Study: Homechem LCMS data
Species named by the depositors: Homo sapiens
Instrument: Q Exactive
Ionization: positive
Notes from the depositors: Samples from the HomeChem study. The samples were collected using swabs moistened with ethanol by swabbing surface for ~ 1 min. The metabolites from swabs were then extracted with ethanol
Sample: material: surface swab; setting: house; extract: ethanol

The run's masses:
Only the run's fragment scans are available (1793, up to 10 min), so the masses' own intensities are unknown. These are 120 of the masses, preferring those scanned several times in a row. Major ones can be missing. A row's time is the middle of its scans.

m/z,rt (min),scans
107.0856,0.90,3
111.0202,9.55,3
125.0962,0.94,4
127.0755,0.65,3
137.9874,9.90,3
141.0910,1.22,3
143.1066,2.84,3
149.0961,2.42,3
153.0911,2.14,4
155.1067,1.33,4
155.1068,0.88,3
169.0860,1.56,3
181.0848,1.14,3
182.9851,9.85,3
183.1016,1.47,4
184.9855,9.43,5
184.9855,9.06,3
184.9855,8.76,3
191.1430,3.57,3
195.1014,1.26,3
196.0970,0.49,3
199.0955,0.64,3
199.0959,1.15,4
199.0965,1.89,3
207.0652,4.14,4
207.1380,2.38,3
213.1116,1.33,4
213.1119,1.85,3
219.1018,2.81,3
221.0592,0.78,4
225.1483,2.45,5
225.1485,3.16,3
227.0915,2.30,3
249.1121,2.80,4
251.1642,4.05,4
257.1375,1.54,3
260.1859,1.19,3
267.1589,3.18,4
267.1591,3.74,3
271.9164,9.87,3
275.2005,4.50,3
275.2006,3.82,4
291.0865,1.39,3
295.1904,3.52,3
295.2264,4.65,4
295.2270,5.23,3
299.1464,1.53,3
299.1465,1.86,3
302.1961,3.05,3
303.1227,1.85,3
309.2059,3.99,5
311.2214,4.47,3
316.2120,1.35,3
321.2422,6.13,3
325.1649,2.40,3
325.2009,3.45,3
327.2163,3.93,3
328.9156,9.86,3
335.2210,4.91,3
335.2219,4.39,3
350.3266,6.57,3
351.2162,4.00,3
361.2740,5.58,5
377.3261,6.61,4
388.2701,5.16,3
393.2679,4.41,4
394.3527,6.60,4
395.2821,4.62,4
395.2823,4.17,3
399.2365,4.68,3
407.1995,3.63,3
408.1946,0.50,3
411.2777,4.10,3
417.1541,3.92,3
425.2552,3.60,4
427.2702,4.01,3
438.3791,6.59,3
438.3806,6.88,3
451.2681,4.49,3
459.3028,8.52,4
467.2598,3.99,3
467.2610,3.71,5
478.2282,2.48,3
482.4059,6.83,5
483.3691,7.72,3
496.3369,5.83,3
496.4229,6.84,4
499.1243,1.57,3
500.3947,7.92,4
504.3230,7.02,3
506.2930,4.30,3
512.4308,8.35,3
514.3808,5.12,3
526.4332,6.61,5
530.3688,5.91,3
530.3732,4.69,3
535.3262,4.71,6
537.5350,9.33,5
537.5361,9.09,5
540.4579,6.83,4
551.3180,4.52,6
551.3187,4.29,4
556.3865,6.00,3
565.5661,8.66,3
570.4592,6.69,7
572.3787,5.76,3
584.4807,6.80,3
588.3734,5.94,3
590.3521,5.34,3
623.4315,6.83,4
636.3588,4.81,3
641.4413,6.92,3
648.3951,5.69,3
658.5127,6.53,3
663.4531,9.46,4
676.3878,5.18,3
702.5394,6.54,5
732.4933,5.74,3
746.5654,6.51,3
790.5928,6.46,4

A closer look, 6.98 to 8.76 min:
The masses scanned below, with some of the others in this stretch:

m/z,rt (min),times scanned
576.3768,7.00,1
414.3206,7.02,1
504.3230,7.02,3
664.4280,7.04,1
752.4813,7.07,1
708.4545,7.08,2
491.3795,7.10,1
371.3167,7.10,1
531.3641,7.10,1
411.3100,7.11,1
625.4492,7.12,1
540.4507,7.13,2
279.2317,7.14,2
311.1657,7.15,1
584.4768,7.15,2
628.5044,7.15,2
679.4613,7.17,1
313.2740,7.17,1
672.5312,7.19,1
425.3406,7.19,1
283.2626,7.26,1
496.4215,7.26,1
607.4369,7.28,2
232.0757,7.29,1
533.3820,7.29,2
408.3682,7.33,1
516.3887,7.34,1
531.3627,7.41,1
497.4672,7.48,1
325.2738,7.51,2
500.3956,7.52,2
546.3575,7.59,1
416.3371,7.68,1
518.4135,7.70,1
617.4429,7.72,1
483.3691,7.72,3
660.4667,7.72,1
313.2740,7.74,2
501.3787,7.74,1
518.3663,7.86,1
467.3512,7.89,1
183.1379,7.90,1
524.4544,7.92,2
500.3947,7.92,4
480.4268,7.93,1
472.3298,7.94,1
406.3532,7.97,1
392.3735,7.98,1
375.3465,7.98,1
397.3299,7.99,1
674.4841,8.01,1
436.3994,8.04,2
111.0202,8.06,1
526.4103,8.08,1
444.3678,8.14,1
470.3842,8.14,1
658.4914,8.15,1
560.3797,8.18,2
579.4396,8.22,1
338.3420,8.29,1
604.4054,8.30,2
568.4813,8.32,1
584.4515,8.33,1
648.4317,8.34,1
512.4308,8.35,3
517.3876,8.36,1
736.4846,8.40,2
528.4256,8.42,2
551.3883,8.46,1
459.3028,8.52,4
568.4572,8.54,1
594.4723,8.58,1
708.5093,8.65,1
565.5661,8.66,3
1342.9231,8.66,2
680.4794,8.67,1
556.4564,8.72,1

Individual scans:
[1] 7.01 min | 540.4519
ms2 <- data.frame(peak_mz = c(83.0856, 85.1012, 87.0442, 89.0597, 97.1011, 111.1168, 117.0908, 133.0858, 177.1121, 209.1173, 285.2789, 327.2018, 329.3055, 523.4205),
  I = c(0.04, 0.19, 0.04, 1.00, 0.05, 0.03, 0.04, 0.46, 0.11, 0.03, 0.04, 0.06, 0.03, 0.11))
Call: Low-mass fragments fit 89.0597 C4H9O2+, 85.1012 C6H13+. Commonly read as 89.0597 (polyethylene glycol unit), though other structures fit.

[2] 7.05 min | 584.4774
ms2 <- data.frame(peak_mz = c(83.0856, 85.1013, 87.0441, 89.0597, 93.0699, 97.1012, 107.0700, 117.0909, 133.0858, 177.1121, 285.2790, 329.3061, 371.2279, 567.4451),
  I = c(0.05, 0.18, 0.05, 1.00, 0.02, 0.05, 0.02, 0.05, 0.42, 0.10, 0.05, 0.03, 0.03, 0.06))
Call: Low-mass fragments fit 117.0909 C6H13O2+, 97.1012 C7H13+, 89.0597 C4H9O2+, 87.0441 C4H7O2+, 85.1013 C6H13+. Commonly read as 89.0597 (polyethylene glycol unit), though other structures fit.

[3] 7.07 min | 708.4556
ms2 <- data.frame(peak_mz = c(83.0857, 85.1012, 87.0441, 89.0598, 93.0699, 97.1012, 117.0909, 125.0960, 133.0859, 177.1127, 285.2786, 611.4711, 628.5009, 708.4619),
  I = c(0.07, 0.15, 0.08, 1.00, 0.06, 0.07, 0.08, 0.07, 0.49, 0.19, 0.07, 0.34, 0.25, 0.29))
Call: Tentatively CCCCCCCCCCCCCCOCCOCCOCCOCCOCCOCCOCCOCCOCCOS(=O)(=O)O or a related isomer (C32H66O13S, [M+NH4]+). Likely class: Organic sulfuric acids and derivatives.
Peak formulas, by exact mass:
83.0857 C6H11+
85.1012 C6H13+
87.0441 C4H7O2+
89.0598 C4H9O2+
93.0699 C7H9+
97.1012 C7H13+
117.0909 C6H13O2+
177.1127 C8H17O4+
285.2786 C18H37O2+
611.4711 C32H67O10+
708.4619 C32H70NO13S+ (precursor)

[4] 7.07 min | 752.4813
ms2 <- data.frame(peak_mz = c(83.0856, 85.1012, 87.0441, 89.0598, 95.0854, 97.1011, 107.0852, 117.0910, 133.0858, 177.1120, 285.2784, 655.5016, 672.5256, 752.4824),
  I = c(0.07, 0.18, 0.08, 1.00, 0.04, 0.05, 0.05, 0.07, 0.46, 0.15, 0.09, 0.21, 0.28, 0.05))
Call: Tentatively CCCCCCCCCCCCCCOCCOCCOCCOCCOCCOCCOCCOCCOCCOCCOS(=O)(=O)O or a related isomer (C34H70O14S, [M+NH4]+).
Peak formulas, by exact mass:
83.0856 C6H11+
85.1012 C6H13+
87.0441 C4H7O2+
89.0598 C4H9O2+
95.0854 C7H11+
97.1011 C7H13+
107.0852 C8H11+
117.0910 C6H13O2+
177.1120 C8H17O4+
285.2784 C18H37O2+
655.5016 C34H71O11+
752.4824 C34H74NO14S+ (precursor)

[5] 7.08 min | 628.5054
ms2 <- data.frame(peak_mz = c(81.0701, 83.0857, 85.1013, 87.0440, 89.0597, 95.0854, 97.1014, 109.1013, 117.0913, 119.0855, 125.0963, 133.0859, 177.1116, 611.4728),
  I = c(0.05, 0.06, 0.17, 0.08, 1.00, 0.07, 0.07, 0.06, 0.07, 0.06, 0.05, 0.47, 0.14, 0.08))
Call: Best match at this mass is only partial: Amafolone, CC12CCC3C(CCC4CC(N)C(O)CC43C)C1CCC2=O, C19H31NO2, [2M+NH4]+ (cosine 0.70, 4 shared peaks). Low-mass fragments fit 119.0855 C9H11+, 117.0913 C6H13O2+, 109.1013 C8H13+, 97.1014 C7H13+, 95.0854 C7H11+, 89.0597 C4H9O2+, 87.0440 C4H7O2+, 85.1013 C6H13+, 83.0857 C6H11+, 81.0701 C6H9+. Commonly read as 89.0597 (polyethylene glycol unit), though other structures fit.

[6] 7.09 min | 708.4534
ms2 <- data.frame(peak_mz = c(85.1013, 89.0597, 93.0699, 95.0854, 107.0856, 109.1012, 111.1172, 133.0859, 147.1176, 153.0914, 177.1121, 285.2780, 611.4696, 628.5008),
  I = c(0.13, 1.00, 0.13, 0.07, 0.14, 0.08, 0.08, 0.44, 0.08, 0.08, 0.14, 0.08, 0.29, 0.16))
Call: Tentatively CCCCCCCCCCCCCCOCCOCCOCCOCCOCCOCCOCCOCCOCCOS(=O)(=O)O or a related isomer (C32H66O13S, [M+NH4]+).
Peak formulas, by exact mass:
85.1013 C6H13+
89.0597 C4H9O2+
93.0699 C7H9+
95.0854 C7H11+
107.0856 C8H11+
109.1012 C8H13+
111.1172 C8H15+
147.1176 C11H15+
153.0914 C9H13O2+
177.1121 C8H17O4+
285.2780 C18H37O2+

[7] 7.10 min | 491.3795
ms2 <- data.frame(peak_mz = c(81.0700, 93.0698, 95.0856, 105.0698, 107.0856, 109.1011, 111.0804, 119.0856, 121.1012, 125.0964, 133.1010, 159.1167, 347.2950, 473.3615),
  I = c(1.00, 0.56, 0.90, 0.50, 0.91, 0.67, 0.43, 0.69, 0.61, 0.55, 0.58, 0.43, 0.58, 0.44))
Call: Formula candidates: C24H51N4O6+, score 0.10. Low-mass fragments fit 159.1167 C12H15+, 119.0856 C9H11+, 111.0804 C7H11O+, 109.1011 C8H13+, 107.0856 C8H11+, 105.0698 C8H9+, 95.0856 C7H11+, 93.0698 C7H9+, 81.0700 C6H9+.

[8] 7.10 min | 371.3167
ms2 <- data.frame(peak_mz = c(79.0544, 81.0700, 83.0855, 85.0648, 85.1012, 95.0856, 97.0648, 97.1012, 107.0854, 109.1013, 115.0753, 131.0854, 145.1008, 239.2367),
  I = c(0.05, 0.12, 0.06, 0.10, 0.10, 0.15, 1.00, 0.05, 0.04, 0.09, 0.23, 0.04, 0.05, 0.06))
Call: Ion formula probably C22H43O4+. This ion alone may not settle the call.
Peak formulas, by exact mass:
79.0544 C6H7+
81.0700 C6H9+
83.0855 C6H11+
85.0648 C5H9O+
85.1012 C6H13+
95.0856 C7H11+
97.0648 C6H9O+
97.1012 C7H13+
109.1013 C8H13+
115.0753 C6H11O2+
131.0854 C10H11+
145.1008 C11H13+
239.2367 C16H31O+

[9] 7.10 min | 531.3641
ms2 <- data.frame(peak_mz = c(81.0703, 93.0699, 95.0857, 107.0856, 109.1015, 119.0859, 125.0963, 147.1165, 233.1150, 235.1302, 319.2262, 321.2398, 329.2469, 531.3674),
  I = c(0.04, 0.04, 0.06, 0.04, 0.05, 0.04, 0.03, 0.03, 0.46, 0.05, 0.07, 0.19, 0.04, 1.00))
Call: Composition C30H52NaO6+; not identified further. This scan alone may not settle the call.
Peak formulas, by exact mass:
81.0703 C6H9+
93.0699 C7H9+
95.0857 C7H11+
107.0856 C8H11+
109.1015 C8H13+
119.0859 C9H11+
147.1165 C11H15+
233.1150 C12H18NaO3+
235.1302 C12H20NaO3+
319.2262 C20H31O3+
321.2398 C18H34NaO3+
329.2469 C22H33O2+
531.3674 C30H52NaO6+ (precursor)

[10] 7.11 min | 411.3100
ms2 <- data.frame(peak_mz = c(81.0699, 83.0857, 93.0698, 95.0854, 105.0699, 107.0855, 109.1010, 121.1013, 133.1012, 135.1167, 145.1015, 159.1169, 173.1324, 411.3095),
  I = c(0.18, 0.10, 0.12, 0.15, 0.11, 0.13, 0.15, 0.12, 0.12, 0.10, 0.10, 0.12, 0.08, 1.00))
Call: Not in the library, but it fragments like 2-[(E)-11-hydroxy-6-(hydroxymethyl)-2,4,8,10-tetramethyldodec-2-enylidene]-4-methylpentanedioic acid (CC(=CC(C)CC(CO)CC(C)CC(C)C(C)O)C=C(CC(C)C(=O)O)C(=O)O) offset by -1.9793 = +CH2 -O. (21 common, 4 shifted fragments) That gives C24H42O5 ([M+H]+). The scaffold is a hypothesis.
Peak formulas, by exact mass:
81.0699 C6H9+
83.0857 C6H11+
93.0698 C7H9+
95.0854 C7H11+
105.0699 C8H9+
107.0855 C8H11+
109.1010 C8H13+
135.1167 C10H15+
145.1015 C11H13+
159.1169 C12H15+
173.1324 C13H17+
411.3095 C24H43O5+ (precursor)

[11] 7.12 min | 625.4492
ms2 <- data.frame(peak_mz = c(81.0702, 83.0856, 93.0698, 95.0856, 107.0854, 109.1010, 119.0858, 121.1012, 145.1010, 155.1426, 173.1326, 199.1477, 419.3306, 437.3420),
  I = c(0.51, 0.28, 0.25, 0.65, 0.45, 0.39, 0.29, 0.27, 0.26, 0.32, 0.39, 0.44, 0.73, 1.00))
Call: Composition C39H61O6+; not identified further.
Peak formulas, by exact mass:
81.0702 C6H9+
83.0856 C6H11+
93.0698 C7H9+
95.0856 C7H11+
107.0854 C8H11+
109.1010 C8H13+
119.0858 C9H11+
145.1010 C11H13+
155.1426 C10H19O+
173.1326 C13H17+
199.1477 C15H19+
419.3306 C30H43O+
437.3420 C30H45O2+

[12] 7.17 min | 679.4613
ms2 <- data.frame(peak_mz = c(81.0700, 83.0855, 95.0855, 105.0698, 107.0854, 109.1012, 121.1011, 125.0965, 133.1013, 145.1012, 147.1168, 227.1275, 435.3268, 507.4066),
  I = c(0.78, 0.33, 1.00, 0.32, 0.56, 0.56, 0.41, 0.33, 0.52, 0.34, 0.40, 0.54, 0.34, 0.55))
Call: Formula candidates: C39H69O5P2+, score 0.11. Low-mass fragments fit 147.1168 C11H15+, 145.1012 C11H13+, 109.1012 C8H13+, 107.0854 C8H11+, 105.0698 C8H9+, 95.0855 C7H11+, 83.0855 C6H11+, 81.0700 C6H9+.

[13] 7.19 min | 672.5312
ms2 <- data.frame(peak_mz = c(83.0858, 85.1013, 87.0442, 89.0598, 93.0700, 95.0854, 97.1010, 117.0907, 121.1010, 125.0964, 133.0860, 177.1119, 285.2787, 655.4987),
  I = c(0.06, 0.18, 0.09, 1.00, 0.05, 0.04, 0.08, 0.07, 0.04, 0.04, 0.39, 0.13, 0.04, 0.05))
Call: Low-mass fragments fit 97.1010 C7H13+, 93.0700 C7H9+, 89.0598 C4H9O2+, 87.0442 C4H7O2+, 85.1013 C6H13+, 83.0858 C6H11+. Commonly read as 89.0598 (polyethylene glycol unit), though other structures fit.

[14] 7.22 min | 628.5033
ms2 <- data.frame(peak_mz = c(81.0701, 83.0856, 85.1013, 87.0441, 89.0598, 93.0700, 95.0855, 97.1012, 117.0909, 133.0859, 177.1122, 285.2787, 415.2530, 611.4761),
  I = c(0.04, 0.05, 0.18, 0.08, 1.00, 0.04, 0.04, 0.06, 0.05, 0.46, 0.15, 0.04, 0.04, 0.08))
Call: Tentatively CCCCCCCCCCCCCCOCCOCCOCCOCCOCCOCCOCCOCCOCCO or a related isomer (C32H66O10, [M+NH4]+). Likely class: Organooxygen compounds.
Peak formulas, by exact mass:
83.0856 C6H11+
85.1013 C6H13+
87.0441 C4H7O2+
89.0598 C4H9O2+
93.0700 C7H9+
95.0855 C7H11+
97.1012 C7H13+
117.0909 C6H13O2+
177.1122 C8H17O4+
285.2787 C18H37O2+

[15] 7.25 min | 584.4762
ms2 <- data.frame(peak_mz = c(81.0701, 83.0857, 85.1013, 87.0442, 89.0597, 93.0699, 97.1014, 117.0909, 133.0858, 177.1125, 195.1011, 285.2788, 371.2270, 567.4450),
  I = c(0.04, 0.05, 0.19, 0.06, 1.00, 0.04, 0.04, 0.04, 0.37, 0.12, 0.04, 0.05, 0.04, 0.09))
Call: Ion formula probably C30H66NO9+. This scan alone may not settle the call.
Peak formulas, by exact mass:
81.0701 C6H9+
83.0857 C6H11+
85.1013 C6H13+
87.0442 C4H7O2+
89.0597 C4H9O2+
93.0699 C7H9+
97.1014 C7H13+
177.1125 C8H17O4+
285.2788 C18H37O2+
567.4450 C30H63O9+

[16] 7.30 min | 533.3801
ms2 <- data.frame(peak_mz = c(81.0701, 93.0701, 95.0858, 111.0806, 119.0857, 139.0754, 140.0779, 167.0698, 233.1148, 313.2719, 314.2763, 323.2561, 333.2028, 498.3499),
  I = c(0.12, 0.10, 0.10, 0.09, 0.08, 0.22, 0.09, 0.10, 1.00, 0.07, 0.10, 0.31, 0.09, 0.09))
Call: Low-mass fragments fit 119.0857 C9H11+, 111.0806 C7H11O+, 95.0858 C7H11+, 93.0701 C7H9+, 81.0701 C6H9+.

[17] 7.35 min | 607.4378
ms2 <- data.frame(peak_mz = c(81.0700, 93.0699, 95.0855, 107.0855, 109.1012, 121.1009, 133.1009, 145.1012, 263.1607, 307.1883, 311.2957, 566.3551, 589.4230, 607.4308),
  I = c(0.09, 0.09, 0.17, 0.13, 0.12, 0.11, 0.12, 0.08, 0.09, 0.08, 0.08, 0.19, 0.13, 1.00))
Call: Low-mass fragments fit 145.1012 C11H13+, 109.1012 C8H13+, 107.0855 C8H11+, 95.0855 C7H11+, 93.0699 C7H9+, 81.0700 C6H9+.

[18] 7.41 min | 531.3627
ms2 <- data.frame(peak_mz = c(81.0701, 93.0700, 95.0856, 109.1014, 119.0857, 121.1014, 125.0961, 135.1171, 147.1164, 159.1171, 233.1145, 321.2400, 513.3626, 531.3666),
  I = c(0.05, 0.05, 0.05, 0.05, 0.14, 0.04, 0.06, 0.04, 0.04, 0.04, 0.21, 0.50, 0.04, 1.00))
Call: Low-mass fragments fit 159.1171 C12H15+, 147.1164 C11H15+, 135.1171 C10H15+, 119.0857 C9H11+, 109.1014 C8H13+, 95.0856 C7H11+, 93.0700 C7H9+, 81.0701 C6H9+.

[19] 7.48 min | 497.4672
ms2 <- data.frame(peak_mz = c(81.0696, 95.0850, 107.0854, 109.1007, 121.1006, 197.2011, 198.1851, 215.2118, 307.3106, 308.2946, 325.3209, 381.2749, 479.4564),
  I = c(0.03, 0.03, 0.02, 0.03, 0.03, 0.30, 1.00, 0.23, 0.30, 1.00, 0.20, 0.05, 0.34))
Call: Likely formula C30H60N2O3 ([M+H]+, ion C30H61N2O3+). Likely class: Fatty Acyls.
Candidates for C30H60N2O3 [M+H]+, with the chance of each:
N-[2-(decanoylamino)ethyl]-12-hydroxyoctadecanamide, CCCCCCCCCC(=O)NCCNC(=O)CCCCCCCCCCC(O)CCCCCC, p=0.48
something else, p=0.52
Peak formulas, by exact mass:
197.2011 C12H25N2+
198.1851 C12H24NO+
215.2118 C12H27N2O+
307.3106 C20H39N2+
308.2946 C20H38NO+
325.3209 C20H41N2O+
479.4564 C30H59N2O2+

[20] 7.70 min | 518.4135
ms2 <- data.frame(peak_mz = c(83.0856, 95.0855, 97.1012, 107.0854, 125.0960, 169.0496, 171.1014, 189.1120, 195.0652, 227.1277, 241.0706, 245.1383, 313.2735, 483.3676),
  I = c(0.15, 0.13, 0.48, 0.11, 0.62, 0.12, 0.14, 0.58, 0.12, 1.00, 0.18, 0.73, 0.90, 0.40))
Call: Low-mass fragments fit 171.1014 C9H15O3+, 107.0854 C8H11+, 97.1012 C7H13+, 95.0855 C7H11+, 83.0856 C6H11+.

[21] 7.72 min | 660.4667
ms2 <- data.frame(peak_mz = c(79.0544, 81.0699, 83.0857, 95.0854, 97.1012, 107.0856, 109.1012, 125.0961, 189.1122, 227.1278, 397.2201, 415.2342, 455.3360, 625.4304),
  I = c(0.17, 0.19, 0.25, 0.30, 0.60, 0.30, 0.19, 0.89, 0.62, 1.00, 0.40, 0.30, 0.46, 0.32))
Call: Likely formula C35H62O10 ([M+NH4]+, ion C35H66NO10+).
Peak formulas, by exact mass:
79.0544 C6H7+
81.0699 C6H9+
83.0857 C6H11+
95.0854 C7H11+
97.1012 C7H13+
107.0856 C8H11+
109.1012 C8H13+
189.1122 C9H17O4+
227.1278 C12H19O4+
415.2342 C21H35O8+
455.3360 C26H47O6+
625.4304 C35H61O9+

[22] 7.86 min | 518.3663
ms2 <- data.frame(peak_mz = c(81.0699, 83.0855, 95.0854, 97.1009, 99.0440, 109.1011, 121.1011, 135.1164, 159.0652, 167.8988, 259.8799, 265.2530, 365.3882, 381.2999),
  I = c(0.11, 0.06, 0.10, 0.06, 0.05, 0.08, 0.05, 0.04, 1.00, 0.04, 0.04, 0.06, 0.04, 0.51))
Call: Likely formula C27H48O8 ([M+NH4]+, ion C27H52NO8+).
Candidates for C27H48O8 [M+NH4]+, with the chance of each:
2,3-diacetyloxypropyl 12-acetyloxyoctadecanoate, CCCCCCC(CCCCCCCCCCC(=O)OCC(COC(C)=O)OC(C)=O)OC(C)=O, p=0.45
1,3-diacetyloxypropan-2-yl 12-acetyloxyoctadecanoate, CCCCCCC(CCCCCCCCCCC(=O)OC(COC(C)=O)COC(C)=O)OC(C)=O, p=0.07
CCCCCCCC(CCCCCCCCCC(=O)OCC(COC(C)=O)OC(C)=O)OC(C)=O, p=0.06
2,3-diacetyloxypropyl 9-acetyloxyoctadecanoate, CCCCCCCCCC(CCCCCCCC(=O)OCC(COC(C)=O)OC(C)=O)OC(C)=O, p=0.04
1,3-diacetyloxypropan-2-yl 10-acetyloxyoctadecanoate, CCCCCCCCC(CCCCCCCCC(=O)OC(COC(C)=O)COC(C)=O)OC(C)=O, p=0.03
something else, p=0.35
Peak formulas, by exact mass:
81.0699 C6H9+
83.0855 C6H11+
95.0854 C7H11+
97.1009 C7H13+
99.0440 C5H7O2+
109.1011 C8H13+
159.0652 C7H11O4+
265.2530 C18H33O+
381.2999 C23H41O4+

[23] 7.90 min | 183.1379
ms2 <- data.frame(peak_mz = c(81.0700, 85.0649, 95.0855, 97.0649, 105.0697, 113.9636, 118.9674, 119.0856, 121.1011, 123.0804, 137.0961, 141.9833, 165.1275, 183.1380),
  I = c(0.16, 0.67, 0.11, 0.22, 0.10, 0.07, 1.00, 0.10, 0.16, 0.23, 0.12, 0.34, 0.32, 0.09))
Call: Composition C11H19O2+; not identified further.
Peak formulas, by exact mass:
81.0700 C6H9+
85.0649 C5H9O+
95.0855 C7H11+
97.0649 C6H9O+
105.0697 C8H9+
119.0856 C9H11+
137.0961 C9H13O+
165.1275 C11H17O+
183.1380 C11H19O2+ (precursor)

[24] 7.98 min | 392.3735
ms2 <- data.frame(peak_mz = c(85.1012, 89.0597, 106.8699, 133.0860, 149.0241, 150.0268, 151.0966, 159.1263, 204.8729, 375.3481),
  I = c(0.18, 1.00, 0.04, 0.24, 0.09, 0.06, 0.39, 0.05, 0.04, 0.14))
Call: Likely 2-[2-(2-hexadecoxyethoxy)ethoxy]ethanol, CCCCCCCCCCCCCCCCOCCOCCOCCO or a close isomer (C22H46O4, [M+NH4]+). Likely class: Organooxygen compounds.
Peak formulas, by exact mass:
85.1012 C6H13+
151.0966 C6H15O4+
375.3481 C22H47O4+

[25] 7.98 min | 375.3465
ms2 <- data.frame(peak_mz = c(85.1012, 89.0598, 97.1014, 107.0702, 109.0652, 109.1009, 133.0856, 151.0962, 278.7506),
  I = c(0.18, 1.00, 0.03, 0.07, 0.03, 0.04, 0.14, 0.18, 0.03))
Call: Elutes with scan 24, and together they fit one molecule, C22H46O4, as [M+NH4]+ there and [M+H]+ here. That would make the ion C22H47O4+.
Peak formulas, by exact mass:
85.1012 C6H13+
107.0702 C4H11O3+
151.0962 C6H15O4+

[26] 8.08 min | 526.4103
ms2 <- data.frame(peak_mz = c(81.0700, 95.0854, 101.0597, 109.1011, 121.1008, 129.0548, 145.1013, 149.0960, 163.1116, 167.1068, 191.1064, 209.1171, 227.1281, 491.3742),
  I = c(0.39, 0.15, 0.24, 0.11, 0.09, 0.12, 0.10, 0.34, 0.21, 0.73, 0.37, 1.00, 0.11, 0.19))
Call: Likely formula C30H52O6 ([M+NH4]+, ion C30H56NO6+).
Peak formulas, by exact mass:
81.0700 C6H9+
95.0854 C7H11+
101.0597 C5H9O2+
109.1011 C8H13+
129.0548 C6H9O3+
145.1013 C11H13+
149.0960 C10H13O+
163.1116 C11H15O+
167.1068 C10H15O2+
191.1064 C12H15O2+
209.1171 C12H17O3+
227.1281 C12H19O4+
491.3742 C30H51O5+

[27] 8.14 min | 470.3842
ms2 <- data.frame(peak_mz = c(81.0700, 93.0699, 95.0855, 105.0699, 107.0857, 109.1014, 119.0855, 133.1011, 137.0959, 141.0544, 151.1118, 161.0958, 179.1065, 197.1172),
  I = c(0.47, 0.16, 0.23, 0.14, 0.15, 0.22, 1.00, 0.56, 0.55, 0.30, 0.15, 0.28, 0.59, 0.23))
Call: Ion formula probably C27H52NO5+.
Peak formulas, by exact mass:
81.0700 C6H9+
93.0699 C7H9+
95.0855 C7H11+
105.0699 C8H9+
107.0857 C8H11+
109.1014 C8H13+
119.0855 C9H11+
137.0959 C9H13O+
141.0544 C7H9O3+
151.1118 C10H15O+
161.0958 C11H13O+
179.1065 C11H15O2+
197.1172 C11H17O3+

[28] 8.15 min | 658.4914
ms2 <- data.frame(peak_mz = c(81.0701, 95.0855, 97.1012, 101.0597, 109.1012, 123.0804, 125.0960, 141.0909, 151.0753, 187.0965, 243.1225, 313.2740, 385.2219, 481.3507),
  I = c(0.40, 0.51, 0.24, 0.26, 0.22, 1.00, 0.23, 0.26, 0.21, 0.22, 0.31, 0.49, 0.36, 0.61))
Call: Likely formula C36H64O9 ([M+NH4]+, ion C36H68NO9+).
Peak formulas, by exact mass:
81.0701 C6H9+
95.0855 C7H11+
97.1012 C7H13+
101.0597 C5H9O2+
109.1012 C8H13+
141.0909 C8H13O2+
151.0753 C9H11O2+
187.0965 C9H15O4+
243.1225 C12H19O5+
313.2740 C19H37O3+
385.2219 C20H33O7+
481.3507 C28H49O6+

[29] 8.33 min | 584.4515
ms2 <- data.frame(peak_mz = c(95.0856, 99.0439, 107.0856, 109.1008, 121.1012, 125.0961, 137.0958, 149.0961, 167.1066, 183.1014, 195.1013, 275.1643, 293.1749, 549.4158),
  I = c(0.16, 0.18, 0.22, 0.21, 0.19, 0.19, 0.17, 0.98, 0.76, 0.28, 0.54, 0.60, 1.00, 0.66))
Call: Ion formula probably C33H62NO7+.
Peak formulas, by exact mass:
95.0856 C7H11+
99.0439 C5H7O2+
107.0856 C8H11+
109.1008 C8H13+
137.0958 C9H13O+
149.0961 C10H13O+
167.1066 C10H15O2+
183.1014 C10H15O3+
195.1013 C11H15O3+
275.1643 C17H23O3+
293.1749 C17H25O4+
549.4158 C33H57O6+

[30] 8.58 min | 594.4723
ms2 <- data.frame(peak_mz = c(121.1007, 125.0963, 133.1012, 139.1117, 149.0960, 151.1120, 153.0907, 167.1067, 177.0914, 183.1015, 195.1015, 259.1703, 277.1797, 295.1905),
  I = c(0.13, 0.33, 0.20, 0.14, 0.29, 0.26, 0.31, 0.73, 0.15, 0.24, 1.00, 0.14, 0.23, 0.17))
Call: Likely formula C35H60O6 ([M+NH4]+, ion C35H64NO6+).
Peak formulas, by exact mass:
139.1117 C9H15O+
149.0960 C10H13O+
151.1120 C10H15O+
153.0907 C9H13O2+
167.1067 C10H15O2+
177.0914 C11H13O2+
183.1015 C10H15O3+
195.1015 C11H15O3+
259.1703 C17H23O2+
277.1797 C17H25O3+
295.1905 C17H27O4+

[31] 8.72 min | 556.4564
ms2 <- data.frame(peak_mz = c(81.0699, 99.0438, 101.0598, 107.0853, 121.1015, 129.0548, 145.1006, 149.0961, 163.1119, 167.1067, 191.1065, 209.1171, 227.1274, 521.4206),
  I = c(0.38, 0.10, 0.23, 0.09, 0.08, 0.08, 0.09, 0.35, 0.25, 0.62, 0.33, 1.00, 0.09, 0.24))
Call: Likely formula C32H58O6 ([M+NH4]+, ion C32H62NO6+).
Peak formulas, by exact mass:
81.0699 C6H9+
99.0438 C5H7O2+
101.0598 C5H9O2+
107.0853 C8H11+
129.0548 C6H9O3+
145.1006 C11H13+
149.0961 C10H13O+
163.1119 C11H15O+
167.1067 C10H15O2+
191.1065 C12H15O2+
209.1171 C12H17O3+
227.1274 C12H19O4+
521.4206 C32H57O5+

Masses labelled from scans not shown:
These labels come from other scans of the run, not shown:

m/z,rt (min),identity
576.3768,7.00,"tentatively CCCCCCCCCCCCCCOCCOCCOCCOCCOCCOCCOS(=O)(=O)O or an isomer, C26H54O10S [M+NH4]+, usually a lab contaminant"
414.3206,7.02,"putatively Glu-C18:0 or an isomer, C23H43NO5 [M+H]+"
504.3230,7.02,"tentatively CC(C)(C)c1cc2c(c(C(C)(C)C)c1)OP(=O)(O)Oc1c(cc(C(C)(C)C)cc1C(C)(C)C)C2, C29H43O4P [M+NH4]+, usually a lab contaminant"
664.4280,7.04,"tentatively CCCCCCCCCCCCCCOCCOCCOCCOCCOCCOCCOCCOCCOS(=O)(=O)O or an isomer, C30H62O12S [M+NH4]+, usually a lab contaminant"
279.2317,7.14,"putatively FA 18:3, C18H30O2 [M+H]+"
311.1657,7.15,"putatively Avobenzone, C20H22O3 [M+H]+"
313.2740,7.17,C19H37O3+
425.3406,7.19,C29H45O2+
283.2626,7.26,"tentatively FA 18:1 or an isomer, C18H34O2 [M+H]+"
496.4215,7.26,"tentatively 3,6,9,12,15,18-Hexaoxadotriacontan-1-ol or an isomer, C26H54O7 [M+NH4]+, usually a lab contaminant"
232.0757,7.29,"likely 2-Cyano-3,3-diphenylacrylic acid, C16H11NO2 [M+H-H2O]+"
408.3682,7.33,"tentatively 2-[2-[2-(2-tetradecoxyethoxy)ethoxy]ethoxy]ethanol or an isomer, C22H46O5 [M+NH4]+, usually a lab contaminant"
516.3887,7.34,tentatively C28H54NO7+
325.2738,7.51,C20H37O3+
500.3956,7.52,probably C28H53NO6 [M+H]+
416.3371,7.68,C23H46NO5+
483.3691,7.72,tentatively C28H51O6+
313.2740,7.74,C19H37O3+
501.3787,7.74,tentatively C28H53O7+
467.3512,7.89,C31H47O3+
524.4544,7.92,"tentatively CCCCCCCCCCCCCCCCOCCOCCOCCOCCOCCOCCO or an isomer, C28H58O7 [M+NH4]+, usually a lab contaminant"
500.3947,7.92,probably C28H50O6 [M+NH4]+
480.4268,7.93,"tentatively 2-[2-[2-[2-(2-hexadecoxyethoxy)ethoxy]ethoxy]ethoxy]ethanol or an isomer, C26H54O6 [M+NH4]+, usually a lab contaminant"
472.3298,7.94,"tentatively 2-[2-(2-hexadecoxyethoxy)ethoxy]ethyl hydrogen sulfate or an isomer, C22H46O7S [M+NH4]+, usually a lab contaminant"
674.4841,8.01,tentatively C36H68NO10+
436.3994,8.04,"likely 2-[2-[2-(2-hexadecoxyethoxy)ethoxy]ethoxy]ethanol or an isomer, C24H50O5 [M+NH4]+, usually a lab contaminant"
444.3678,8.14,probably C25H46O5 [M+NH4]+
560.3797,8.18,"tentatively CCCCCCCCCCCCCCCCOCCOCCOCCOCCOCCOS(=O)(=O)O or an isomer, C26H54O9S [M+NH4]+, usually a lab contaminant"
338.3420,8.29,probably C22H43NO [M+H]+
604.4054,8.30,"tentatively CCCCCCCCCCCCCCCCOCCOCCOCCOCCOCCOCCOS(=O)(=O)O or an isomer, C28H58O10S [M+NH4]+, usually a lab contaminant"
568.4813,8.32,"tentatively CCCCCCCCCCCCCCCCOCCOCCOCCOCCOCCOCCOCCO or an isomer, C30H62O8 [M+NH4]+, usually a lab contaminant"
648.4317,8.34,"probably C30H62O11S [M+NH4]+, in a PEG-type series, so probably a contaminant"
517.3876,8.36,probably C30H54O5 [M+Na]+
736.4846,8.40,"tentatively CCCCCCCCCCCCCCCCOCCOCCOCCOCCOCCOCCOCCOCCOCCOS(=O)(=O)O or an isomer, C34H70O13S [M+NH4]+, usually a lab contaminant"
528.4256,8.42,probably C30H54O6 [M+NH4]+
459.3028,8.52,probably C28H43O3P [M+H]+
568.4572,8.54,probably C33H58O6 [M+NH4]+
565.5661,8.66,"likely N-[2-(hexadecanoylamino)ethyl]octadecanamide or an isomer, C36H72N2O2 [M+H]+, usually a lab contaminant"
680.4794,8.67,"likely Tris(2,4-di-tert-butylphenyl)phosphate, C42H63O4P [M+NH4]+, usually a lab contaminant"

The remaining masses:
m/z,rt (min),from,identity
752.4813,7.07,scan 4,"tentatively CCCCCCCCCCCCCCOCCOCCOCCOCCOCCOCCOCCOCCOCCOCCOS(=O)(=O)O or an isomer, C34H70O14S [M+NH4]+, usually a lab contaminant"
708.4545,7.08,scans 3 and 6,"tentatively CCCCCCCCCCCCCCOCCOCCOCCOCCOCCOCCOCCOCCOCCOS(=O)(=O)O or an isomer, C32H66O13S [M+NH4]+, usually a lab contaminant"
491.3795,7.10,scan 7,unknown
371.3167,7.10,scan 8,tentatively C22H43O4+
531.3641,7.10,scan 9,probably C30H52NaO6+
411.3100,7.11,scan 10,probably C24H42O5 [M+H]+
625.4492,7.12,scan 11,C39H61O6+
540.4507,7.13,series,"probably a PEG-type polymer or detergent, in a series 44.026 Da apart in neutral mass"
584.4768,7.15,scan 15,"tentatively C30H66NO9+, in a PEG-type series, so probably a contaminant"
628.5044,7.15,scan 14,"tentatively CCCCCCCCCCCCCCOCCOCCOCCOCCOCCOCCOCCOCCOCCO or an isomer, C32H66O10 [M+NH4]+, usually a lab contaminant"
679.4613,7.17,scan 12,unknown
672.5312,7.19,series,"probably a PEG-type polymer or detergent, in a series 44.026 Da apart in neutral mass"
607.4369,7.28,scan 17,unknown
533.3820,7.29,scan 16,unknown
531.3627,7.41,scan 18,unknown
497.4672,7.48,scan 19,probably C30H60N2O3 [M+H]+
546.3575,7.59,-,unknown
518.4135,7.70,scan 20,unknown
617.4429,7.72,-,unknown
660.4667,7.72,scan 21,probably C35H62O10 [M+NH4]+
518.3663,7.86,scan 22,probably C27H48O8 [M+NH4]+
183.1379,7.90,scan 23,C11H19O2+
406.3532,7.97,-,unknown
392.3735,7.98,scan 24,"likely 2-[2-(2-hexadecoxyethoxy)ethoxy]ethanol or an isomer, C22H46O4 [M+NH4]+, usually a lab contaminant"
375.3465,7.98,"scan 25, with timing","probably [M+H]+ of the molecule that gives 392.3735 (likely 2-[2-(2-hexadecoxyethoxy)ethoxy]ethanol or an isomer), usually a lab contaminant"
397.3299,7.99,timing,"probably [M+Na]+ of the molecule that gives 392.3735 (likely 2-[2-(2-hexadecoxyethoxy)ethoxy]ethanol or an isomer), usually a lab contaminant"
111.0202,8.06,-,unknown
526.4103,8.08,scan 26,probably C30H52O6 [M+NH4]+
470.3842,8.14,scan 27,tentatively C27H52NO5+
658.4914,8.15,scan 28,probably C36H64O9 [M+NH4]+
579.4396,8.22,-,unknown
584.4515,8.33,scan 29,tentatively C33H62NO7+
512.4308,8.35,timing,probably [M+NH4]+ of the molecule that gives 517.3876 (C30H54O5)
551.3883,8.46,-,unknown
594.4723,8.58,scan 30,probably C35H60O6 [M+NH4]+
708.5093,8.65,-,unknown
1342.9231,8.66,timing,"probably [2M+NH4]+ of the molecule that gives 680.4794 (likely Tris(2,4-di-tert-butylphenyl)phosphate), usually a lab contaminant"
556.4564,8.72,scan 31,probably C32H58O6 [M+NH4]+

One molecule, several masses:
- At 7.98 min, 3 masses probably come from one molecule, likely 2-[2-(2-hexadecoxyethoxy)ethoxy]ethanol or an isomer (C22H46O4), usually a lab contaminant: 392.3735 [M+NH4]+, 375.3465 [M+H]+ and 397.3299 [M+Na]+.
- At 8.36 min, 2 masses probably come from one molecule, C30H54O5: 517.3876 [M+Na]+ and 512.4308 [M+NH4]+.
- At 8.67 min, 2 masses probably come from one molecule, likely Tris(2,4-di-tert-butylphenyl)phosphate (C42H63O4P), usually a lab contaminant: 680.4794 [M+NH4]+ and 1342.9231 [2M+NH4]+.